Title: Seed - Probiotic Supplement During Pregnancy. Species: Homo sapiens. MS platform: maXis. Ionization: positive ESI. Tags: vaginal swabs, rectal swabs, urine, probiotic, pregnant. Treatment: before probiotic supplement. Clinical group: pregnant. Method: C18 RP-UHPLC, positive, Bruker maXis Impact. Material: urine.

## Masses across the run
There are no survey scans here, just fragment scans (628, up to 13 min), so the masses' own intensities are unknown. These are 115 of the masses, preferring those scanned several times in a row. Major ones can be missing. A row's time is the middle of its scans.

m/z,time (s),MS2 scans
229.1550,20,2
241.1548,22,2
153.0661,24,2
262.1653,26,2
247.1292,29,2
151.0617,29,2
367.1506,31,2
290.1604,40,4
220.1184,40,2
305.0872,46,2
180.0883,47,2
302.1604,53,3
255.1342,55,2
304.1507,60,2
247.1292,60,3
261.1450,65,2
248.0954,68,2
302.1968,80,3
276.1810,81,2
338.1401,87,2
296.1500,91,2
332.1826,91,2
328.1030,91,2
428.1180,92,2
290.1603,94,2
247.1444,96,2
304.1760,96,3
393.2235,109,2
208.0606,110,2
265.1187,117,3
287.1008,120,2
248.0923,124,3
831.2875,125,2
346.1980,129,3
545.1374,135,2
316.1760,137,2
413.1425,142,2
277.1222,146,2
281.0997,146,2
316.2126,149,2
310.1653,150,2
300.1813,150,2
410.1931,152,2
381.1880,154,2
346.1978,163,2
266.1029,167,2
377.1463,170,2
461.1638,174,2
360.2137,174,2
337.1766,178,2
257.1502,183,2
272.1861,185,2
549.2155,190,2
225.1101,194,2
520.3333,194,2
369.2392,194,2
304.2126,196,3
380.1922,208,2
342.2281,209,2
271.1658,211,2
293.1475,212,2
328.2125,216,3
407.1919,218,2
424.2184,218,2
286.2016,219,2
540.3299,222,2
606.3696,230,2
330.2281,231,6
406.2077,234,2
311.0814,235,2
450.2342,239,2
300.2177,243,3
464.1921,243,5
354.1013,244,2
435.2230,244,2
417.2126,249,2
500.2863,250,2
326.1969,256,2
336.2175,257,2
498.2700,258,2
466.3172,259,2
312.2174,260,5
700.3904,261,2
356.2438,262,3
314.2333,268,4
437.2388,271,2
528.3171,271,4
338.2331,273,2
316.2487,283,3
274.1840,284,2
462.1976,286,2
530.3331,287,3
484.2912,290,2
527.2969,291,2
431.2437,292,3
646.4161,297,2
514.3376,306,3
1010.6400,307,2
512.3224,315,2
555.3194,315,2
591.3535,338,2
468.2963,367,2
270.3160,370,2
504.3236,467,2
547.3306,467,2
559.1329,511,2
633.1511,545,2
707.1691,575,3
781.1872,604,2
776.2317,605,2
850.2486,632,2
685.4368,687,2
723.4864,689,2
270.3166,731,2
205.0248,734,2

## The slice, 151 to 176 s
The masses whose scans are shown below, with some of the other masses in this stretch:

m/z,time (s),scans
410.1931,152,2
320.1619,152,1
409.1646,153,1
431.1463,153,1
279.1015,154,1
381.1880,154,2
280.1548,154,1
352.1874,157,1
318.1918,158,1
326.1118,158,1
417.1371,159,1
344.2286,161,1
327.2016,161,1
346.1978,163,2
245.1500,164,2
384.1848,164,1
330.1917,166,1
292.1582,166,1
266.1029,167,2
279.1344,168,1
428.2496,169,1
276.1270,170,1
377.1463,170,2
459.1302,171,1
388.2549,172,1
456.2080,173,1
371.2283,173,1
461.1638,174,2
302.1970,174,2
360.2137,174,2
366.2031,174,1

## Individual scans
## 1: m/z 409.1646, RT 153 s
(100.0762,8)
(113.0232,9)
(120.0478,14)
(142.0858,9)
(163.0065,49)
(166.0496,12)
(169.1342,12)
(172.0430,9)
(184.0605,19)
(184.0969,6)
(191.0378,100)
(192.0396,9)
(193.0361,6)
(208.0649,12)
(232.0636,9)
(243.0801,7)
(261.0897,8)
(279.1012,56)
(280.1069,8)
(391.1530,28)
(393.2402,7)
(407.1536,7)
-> Ion C16H29N2O8S+, likely [M+H]+ of C16H28N2O8S; structure open. (p = 0.93).
Peaks: 100.0762 = C5H10NO+ | 113.0232 = C5H5O3+ | 120.0478 = C4H10NOS+ | 142.0858 = C7H12NO2+ | 163.0065 = C5H7O4S+ | 166.0496 = C8H8NO3+ | 169.1342 = C9H17N2O+ | 172.0430 = C7H10NO2S+ | 184.0605 = C8H10NO4+ | 184.0969 = C9H14NO3+ | 191.0378 = C7H11O4S+ | 208.0649 = C7H14NO4S+ | 232.0636 = C9H14NO4S+ | 243.0801 = C10H15N2O3S+ | 279.1012 = C10H19N2O5S+ | 391.1530 = C16H27N2O7S+ (loss of H2O)

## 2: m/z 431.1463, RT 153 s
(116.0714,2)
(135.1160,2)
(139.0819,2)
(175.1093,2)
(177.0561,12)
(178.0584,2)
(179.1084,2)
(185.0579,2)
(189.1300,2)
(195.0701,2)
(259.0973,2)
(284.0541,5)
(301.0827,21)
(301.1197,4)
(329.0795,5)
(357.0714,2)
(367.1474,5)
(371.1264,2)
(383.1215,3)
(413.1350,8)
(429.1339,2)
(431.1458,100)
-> Elutes with scan 1, and the two masses fit one molecule, C16H28N2O8S, as [M+H]+ there and [M+Na]+ here. That would make the ion C16H28N2NaO8S+.
Peaks: 116.0714 = C5H10NO2+ | 175.1093 = C10H16NaO+ | 301.0827 = C10H18N2NaO5S+ | 301.1197 = C11H22N2NaO4S+ | 367.1474 = C15H24N2NaO7+ (loss of CH4OS) | 371.1264 = C14H24N2NaO6S+ (loss of C2H4O2) | 413.1350 = C16H26N2NaO7S+ (loss of H2O) | 431.1458 = precursor

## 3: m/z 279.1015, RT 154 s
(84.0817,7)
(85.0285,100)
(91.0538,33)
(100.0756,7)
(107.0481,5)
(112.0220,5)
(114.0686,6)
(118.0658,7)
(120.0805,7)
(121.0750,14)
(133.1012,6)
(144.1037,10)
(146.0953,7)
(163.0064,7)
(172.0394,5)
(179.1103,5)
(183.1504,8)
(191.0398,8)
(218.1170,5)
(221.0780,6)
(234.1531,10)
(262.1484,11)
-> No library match. No formula scored well. Low-mass fragments fit 100.0756 C5H10NO+, 85.0285 C4H5O2+.

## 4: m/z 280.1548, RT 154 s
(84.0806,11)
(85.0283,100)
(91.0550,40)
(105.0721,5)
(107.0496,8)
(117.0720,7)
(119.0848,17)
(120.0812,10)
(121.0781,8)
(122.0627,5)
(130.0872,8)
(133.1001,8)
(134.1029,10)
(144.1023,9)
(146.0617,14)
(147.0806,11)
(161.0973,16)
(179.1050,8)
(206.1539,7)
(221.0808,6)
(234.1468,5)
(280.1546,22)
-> Composition C15H22NO4+; not identified further. A better scan would help confirm this. (p = 0.97).
Peaks: 84.0806 = C5H10N+ | 85.0283 = C4H5O2+ | 91.0550 = C7H7+ | 107.0496 = C7H7O+ | 119.0848 = C9H11+ | 120.0812 = C8H10N+ | 130.0872 = C6H12NO2+ | 144.1023 = C7H14NO2+ | 147.0806 = C10H11O+ | 161.0973 = C11H13O+ | 206.1539 = C13H20NO+ (loss of C2H2O3) | 221.0808 = C12H13O4+ (loss of C3H9N) | 280.1546 = precursor

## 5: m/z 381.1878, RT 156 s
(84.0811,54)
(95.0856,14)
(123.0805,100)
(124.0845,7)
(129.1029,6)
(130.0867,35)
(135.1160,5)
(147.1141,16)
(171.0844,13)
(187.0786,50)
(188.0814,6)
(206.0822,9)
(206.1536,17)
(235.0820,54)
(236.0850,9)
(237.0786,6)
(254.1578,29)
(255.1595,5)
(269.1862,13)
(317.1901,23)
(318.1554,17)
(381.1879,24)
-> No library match. Tentative formulas, best first: C16H33N2O4S2+, score 0.13. Low-mass fragments fit 130.0867 C6H12NO2+, 129.1029 C6H13N2O+, 123.0805 C8H11O+, 95.0856 C7H11+, 84.0811 C5H10N+. Commonly read as 84.0811 (lysine or pipecolate immonium), though other structures fit.

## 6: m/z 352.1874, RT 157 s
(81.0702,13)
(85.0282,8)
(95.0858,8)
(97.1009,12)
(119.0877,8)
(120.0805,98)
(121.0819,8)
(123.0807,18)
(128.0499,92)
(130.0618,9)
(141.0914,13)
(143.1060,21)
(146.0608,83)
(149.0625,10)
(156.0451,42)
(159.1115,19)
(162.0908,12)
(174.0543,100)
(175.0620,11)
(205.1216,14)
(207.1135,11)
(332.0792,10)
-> Ion C17H26N3O5+, likely [M+H]+ of C17H25N3O5; structure open. A better scan would help confirm this. (p = 0.86).
Peaks: 81.0702 = C6H9+ | 85.0282 = C4H5O2+ | 95.0858 = C7H11+ | 97.1009 = C7H13+ | 120.0805 = C8H10N+ | 123.0807 = C8H11O+ | 128.0499 = C9H6N+ | 130.0618 = C4H8N3O2+ | 141.0914 = C8H13O2+ | 143.1060 = C8H15O2+ | 146.0608 = C9H8NO+ | 156.0451 = C10H6NO+ | 162.0908 = C10H12NO+ | 174.0543 = C10H8NO2+ | 205.1216 = C11H15N3O+• | 207.1135 = C11H15N2O2+
Ranked candidates for C17H25N3O5 [M+H]+: Val-Ser-Phe, CC(C)C(N)C(=O)NC(CO)C(=O)NC(Cc1ccccc1)C(=O)O (0.45) | other (0.55)

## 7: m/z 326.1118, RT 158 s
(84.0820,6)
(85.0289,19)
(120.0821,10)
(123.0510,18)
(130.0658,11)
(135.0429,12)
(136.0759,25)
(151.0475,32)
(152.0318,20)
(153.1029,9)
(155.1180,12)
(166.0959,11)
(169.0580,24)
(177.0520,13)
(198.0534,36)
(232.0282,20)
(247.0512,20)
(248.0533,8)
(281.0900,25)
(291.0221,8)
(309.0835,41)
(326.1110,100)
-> Composition C15H17N3NaO4+; not identified further. (p = 0.99). Likely class: Carboxylic acids and derivatives.
Peaks: 85.0289 = C4H5O2+ | 130.0658 = C9H8N+ | 135.0429 = C6H5N3O+• | 136.0759 = C8H10NO+ | 151.0475 = C5H8N2NaO2+ | 152.0318 = C5H7NNaO3+ | 153.1029 = C8H13N2O+ | 169.0580 = C5H10N2NaO3+ | 177.0520 = C8H10NaO3+ | 198.0534 = C10H9NNaO2+ | 281.0900 = C14H14N2NaO3+ (loss of CH3NO) | 326.1110 = precursor

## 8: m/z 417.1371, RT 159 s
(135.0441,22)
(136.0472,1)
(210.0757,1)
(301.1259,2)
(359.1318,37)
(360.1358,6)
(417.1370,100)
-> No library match. No formula scored well.

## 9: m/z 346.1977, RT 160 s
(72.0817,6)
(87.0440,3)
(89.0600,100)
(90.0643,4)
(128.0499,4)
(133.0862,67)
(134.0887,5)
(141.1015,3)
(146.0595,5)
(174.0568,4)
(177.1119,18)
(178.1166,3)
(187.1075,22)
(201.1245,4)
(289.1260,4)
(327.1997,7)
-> Best ion formula, uncertain: C15H28N3O6+. (p = 0.53).
Peaks: 72.0817 = C4H10N+ | 89.0600 = C4H9O2+ | 133.0862 = C6H13O3+ | 146.0595 = C9H8NO+ | 177.1119 = C8H17O4+ | 187.1075 = C8H15N2O3+

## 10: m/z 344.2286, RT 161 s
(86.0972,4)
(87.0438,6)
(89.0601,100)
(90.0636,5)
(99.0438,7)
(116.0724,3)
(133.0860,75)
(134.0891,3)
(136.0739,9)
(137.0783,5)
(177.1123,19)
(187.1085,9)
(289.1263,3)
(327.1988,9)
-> heptaethylene glycol, OCCOCCOCCOCCOCCOCCOCCO; C14H30O8, [M+NH4]+. No standard was run. (p = 0.92). Likely class: Organooxygen compounds.
Peaks: 87.0438 = C4H7O2+ | 89.0601 = C4H9O2+ (*CCOCCO) | 99.0438 = C5H7O2+ | 133.0860 = C6H13O3+ (*CCOCCOCCO) | 177.1123 = C8H17O4+ (*CCOCCOCCOCCO)
Ranked candidates for C14H30O8 [M+NH4]+: heptaethylene glycol, OCCOCCOCCOCCOCCOCCOCCO (0.92) | other (0.08)

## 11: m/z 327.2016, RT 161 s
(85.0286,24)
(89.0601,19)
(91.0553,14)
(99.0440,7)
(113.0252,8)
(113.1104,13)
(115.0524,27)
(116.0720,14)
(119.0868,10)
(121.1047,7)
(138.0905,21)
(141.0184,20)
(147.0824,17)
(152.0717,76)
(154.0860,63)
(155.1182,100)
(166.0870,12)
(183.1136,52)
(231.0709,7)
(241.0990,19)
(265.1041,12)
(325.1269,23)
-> Comes out with scan 10, and the two masses fit one molecule, C14H30O8, as [M+NH4]+ there and [M+H]+ here. That would make the ion C14H31O8+.

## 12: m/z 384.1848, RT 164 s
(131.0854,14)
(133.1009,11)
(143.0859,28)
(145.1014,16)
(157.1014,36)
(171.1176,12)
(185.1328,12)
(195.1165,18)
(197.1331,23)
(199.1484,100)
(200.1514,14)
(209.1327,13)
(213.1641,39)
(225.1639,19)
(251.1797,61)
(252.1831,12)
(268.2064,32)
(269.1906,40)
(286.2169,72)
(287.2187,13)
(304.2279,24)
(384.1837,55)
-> Ion C19H30NO5S+, likely [M+H]+ of C19H29NO5S; structure open. (p = 0.87). Likely class: Steroids and steroid derivatives.
Peaks: 131.0854 = C10H11+ | 133.1009 = C10H13+ | 143.0859 = C11H11+ | 145.1014 = C11H13+ | 157.1014 = C12H13+ | 171.1176 = C13H15+ | 185.1328 = C14H17+ | 195.1165 = C15H15+ | 197.1331 = C15H17+ | 199.1484 = C15H19+ | 209.1327 = C16H17+ | 213.1641 = C16H21+ | 225.1639 = C17H21+ | 286.2169 = C19H28NO+ (loss of H2O4S) | 304.2279 = C19H30NO2+ (loss of SO3) | 384.1837 = precursor

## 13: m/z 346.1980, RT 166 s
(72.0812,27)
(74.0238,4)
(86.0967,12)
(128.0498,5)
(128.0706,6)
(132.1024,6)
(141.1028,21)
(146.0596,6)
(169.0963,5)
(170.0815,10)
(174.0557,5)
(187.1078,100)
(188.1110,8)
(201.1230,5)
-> Ion C15H28N3O6+, likely [M+H]+ of C15H27N3O6; structure open. (p = 0.96).
Peaks: 72.0812 = C4H10N+ | 74.0238 = C2H4NO2+ | 86.0967 = C5H12N+ | 128.0498 = C9H6N+ | 128.0706 = C6H10NO2+ | 132.1024 = C6H14NO2+ | 141.1028 = C7H13N2O+ | 146.0596 = C9H8NO+ | 170.0815 = C8H12NO3+ | 174.0557 = C10H8NO2+ | 187.1078 = C8H15N2O3+ | 201.1230 = C9H17N2O3+

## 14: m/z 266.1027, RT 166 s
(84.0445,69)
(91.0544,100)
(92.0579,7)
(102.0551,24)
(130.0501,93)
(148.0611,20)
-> [M+H]+, C13H15NO5, O=C(O)CCC(NC(=O)Cc1ccccc1)C(=O)O, N-Phenylacetylglutamic acid [level 2].
Peaks: 84.0445 = C4H6NO+ | 91.0544 = C7H7+ benzyl/tropylium | 102.0551 = C4H8NO2+ | 130.0501 = C5H8NO3+ | 148.0611 = C5H10NO4+ (*NC(CCC(=O)O)C(=O)O)

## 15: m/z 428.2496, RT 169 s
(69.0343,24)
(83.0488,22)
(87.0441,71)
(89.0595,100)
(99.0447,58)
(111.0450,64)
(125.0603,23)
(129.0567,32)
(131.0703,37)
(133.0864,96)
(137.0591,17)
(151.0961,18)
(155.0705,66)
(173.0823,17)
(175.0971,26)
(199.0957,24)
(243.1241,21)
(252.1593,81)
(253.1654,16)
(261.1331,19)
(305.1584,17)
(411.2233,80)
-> Composition C18H38NO10+; not identified further. (p = 0.99).
Peaks: 69.0343 = C4H5O+ | 83.0488 = C5H7O+ | 87.0441 = C4H7O2+ | 89.0595 = C4H9O2+ | 99.0447 = C5H7O2+ | 111.0450 = C6H7O2+ | 125.0603 = C7H9O2+ | 131.0703 = C6H11O3+ | 133.0864 = C6H13O3+ | 137.0591 = C8H9O2+ | 151.0961 = C6H15O4+ | 155.0705 = C8H11O3+ | 175.0971 = C8H15O4+ | 411.2233 = C18H35O10+ (loss of NH3)

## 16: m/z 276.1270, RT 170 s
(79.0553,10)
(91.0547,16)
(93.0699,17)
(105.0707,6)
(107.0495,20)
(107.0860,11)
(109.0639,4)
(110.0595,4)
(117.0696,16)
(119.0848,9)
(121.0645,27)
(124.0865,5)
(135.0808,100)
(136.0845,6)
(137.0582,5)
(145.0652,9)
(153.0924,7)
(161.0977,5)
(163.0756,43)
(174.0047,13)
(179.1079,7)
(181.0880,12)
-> Best ion formula, uncertain: C12H22NO4S+. (p = 0.66).
Peaks: 79.0553 = C6H7+ | 91.0547 = C7H7+ | 93.0699 = C7H9+ | 105.0707 = C8H9+ | 107.0495 = C7H7O+ | 107.0860 = C8H11+ | 117.0696 = C9H9+ | 119.0848 = C9H11+ | 121.0645 = C8H9O+ | 135.0808 = C9H11O+ | 145.0652 = C10H9O+ | 163.0756 = C10H11O2+ | 179.1079 = C11H15O2+

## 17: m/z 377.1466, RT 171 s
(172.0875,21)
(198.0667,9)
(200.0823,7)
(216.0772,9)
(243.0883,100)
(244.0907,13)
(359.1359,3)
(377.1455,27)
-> Putatively Riboflavin (C17H20N4O6, [M+H]+): Cc1cc2nc3c(=O)[nH]c(=O)nc-3n(CC(O)C(O)C(O)CO)c2cc1C. Class: Pteridines and derivatives.
Peaks: 172.0875 = C10H10N3+ | 198.0667 = C11H8N3O+ | 200.0823 = C11H10N3O+ | 243.0883 = C12H11N4O2+ (*n1c2nc(=O)[nH]c(=O)c-2nc2cc(C)c(C)cc21) | 359.1359 = C17H19N4O5+ (loss of H2O) | 377.1455 = precursor

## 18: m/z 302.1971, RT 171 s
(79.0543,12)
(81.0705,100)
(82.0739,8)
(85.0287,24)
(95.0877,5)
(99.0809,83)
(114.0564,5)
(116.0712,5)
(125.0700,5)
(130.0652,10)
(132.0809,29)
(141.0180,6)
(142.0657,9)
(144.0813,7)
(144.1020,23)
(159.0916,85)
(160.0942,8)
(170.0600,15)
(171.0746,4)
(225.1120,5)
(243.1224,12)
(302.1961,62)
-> Ion C15H28NO5+, likely [M+H]+ of C15H27NO5; structure open. A better scan would help confirm this. (p = 0.81).
Peaks: 79.0543 = C6H7+ | 81.0705 = C6H9+ | 85.0287 = C4H5O2+ | 99.0809 = C6H11O+ | 116.0712 = C5H10NO2+ | 130.0652 = C9H8N+ | 132.0809 = C9H10N+ | 141.0180 = C6H5O4+ | 142.0657 = C10H8N+ | 144.0813 = C10H10N+ | 144.1020 = C7H14NO2+ | 225.1120 = C12H17O4+ | 243.1224 = C12H19O5+ (loss of C3H9N) | 302.1961 = precursor
Ranked candidates for C15H27NO5 [M+H]+: CC1CCCC(CC(=O)OC(CC(=O)[O-])C[N+](C)(C)C)O1 (in silico) (0.10) | other (0.90)

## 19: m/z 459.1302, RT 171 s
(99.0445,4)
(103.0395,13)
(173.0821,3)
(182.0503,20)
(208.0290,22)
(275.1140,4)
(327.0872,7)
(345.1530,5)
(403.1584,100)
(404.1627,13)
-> Ion C16H23N6O8S+, likely [M+H]+ of C16H22N6O8S; structure open.

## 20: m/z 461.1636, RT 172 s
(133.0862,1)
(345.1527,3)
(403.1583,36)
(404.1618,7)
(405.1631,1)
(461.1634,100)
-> Best ion formula, uncertain: C18H30NaO12+. This ion alone may not settle the call. (p = 0.79).
Peaks: 345.1527 = C14H26NaO8+ | 403.1583 = C16H28NaO10+ (loss of C2H2O2) | 461.1634 = precursor

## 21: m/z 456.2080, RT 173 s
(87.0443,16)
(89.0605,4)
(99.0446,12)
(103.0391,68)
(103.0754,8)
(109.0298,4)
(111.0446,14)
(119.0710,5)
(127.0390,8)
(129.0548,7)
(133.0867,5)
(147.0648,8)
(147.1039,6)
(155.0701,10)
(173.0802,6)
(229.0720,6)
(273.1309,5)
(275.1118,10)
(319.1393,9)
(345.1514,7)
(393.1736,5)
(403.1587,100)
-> Best ion formula, uncertain: C18H34NO12+. (p = 0.80).
Peaks: 87.0443 = C4H7O2+ | 89.0605 = C4H9O2+ | 99.0446 = C5H7O2+ | 103.0391 = C4H7O3+ | 103.0754 = C5H11O2+ | 111.0446 = C6H7O2+ | 119.0710 = C5H11O3+ | 127.0390 = C6H7O3+ | 129.0548 = C6H9O3+ | 133.0867 = C6H13O3+ | 147.0648 = C6H11O4+ | 155.0701 = C8H11O3+ | 173.0802 = C8H13O4+ | 229.0720 = C10H13O6+ | 319.1393 = C14H23O8+

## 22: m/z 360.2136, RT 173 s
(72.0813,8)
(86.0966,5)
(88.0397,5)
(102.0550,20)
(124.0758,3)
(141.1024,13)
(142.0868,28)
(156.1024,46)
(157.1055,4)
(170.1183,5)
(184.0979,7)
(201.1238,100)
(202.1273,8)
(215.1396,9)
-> Ion C16H30N3O6+, likely [M+H]+ of C16H29N3O6; structure open. (p = 1.00).
Peaks: 72.0813 = C4H10N+ | 86.0966 = C5H12N+ | 88.0397 = C3H6NO2+ | 102.0550 = C4H8NO2+ | 141.1024 = C7H13N2O+ | 142.0868 = C7H12NO2+ | 156.1024 = C8H14NO2+ | 170.1183 = C9H16NO2+ | 184.0979 = C9H14NO3+ | 201.1238 = C9H17N2O3+ | 215.1396 = C10H19N2O3+

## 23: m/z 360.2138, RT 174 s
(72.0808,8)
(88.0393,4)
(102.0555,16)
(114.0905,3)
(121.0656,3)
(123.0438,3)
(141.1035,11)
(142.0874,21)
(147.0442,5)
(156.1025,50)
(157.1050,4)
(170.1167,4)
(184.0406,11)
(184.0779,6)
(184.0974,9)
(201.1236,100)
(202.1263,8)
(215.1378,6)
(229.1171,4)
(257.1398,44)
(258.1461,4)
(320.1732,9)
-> Ion C16H30N3O6+, likely [M+H]+ of C16H29N3O6; structure open. (p = 0.95).
Peaks: 72.0808 = C4H10N+ | 88.0393 = C3H6NO2+ | 102.0555 = C4H8NO2+ | 142.0874 = C7H12NO2+ | 147.0442 = C9H7O2+ | 156.1025 = C8H14NO2+ | 184.0406 = C11H6NO2+ | 184.0974 = C9H14NO3+ | 201.1236 = C9H17N2O3+

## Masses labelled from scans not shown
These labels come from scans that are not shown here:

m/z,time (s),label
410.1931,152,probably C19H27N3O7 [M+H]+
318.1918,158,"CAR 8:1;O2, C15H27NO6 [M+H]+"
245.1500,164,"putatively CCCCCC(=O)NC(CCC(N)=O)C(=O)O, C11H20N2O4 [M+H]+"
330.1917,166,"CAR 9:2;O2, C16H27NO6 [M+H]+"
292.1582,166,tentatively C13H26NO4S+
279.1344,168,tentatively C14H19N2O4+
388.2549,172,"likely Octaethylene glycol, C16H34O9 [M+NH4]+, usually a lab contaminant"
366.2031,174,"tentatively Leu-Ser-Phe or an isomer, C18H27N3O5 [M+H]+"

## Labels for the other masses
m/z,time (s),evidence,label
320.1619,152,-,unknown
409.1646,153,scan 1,probably C16H28N2O8S [M+H]+
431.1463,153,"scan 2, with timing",probably [M+Na]+ of the molecule that gives 409.1646 (C16H28N2O8S)
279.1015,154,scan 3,unknown
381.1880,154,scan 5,unknown
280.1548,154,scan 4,probably C15H22NO4+
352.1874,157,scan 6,probably C17H25N3O5 [M+H]+
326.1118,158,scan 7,C15H17N3NaO4+
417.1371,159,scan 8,unknown
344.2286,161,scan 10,"heptaethylene glycol, C14H30O8 [M+NH4]+, usually a lab contaminant"
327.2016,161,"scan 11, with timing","probably [M+H]+ of the molecule that gives 344.2286 (heptaethylene glycol), usually a lab contaminant"
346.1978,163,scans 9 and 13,probably C15H27N3O6 [M+H]+
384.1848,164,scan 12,probably C19H29NO5S [M+H]+
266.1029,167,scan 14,"putatively N-Phenylacetylglutamic acid, C13H15NO5 [M+H]+"
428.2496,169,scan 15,"C18H38NO10+, in a PEG-type series, so probably a contaminant"
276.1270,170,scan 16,tentatively C12H22NO4S+
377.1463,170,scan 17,"putatively Riboflavin, C17H20N4O6 [M+H]+"
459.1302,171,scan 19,probably C16H22N6O8S [M+H]+
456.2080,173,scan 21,tentatively C18H34NO12+
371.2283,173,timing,"probably [M+H]+ of the molecule that gives 388.2549 (likely Octaethylene glycol), usually a lab contaminant"
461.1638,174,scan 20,tentatively C18H30NaO12+
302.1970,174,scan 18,probably C15H27NO5 [M+H]+
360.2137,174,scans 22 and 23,probably C16H29N3O6 [M+H]+

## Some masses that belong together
- At 153 s, 2 masses probably come from one molecule, C16H28N2O8S: 409.1646 [M+H]+ and 431.1463 [M+Na]+.
- At 161 s, 2 masses probably come from one molecule, heptaethylene glycol (C14H30O8), usually a lab contaminant: 344.2286 [M+NH4]+ and 327.2016 [M+H]+.
- At 172 s, 2 masses probably come from one molecule, likely Octaethylene glycol (C16H34O9), usually a lab contaminant: 388.2549 [M+NH4]+ and 371.2283 [M+H]+.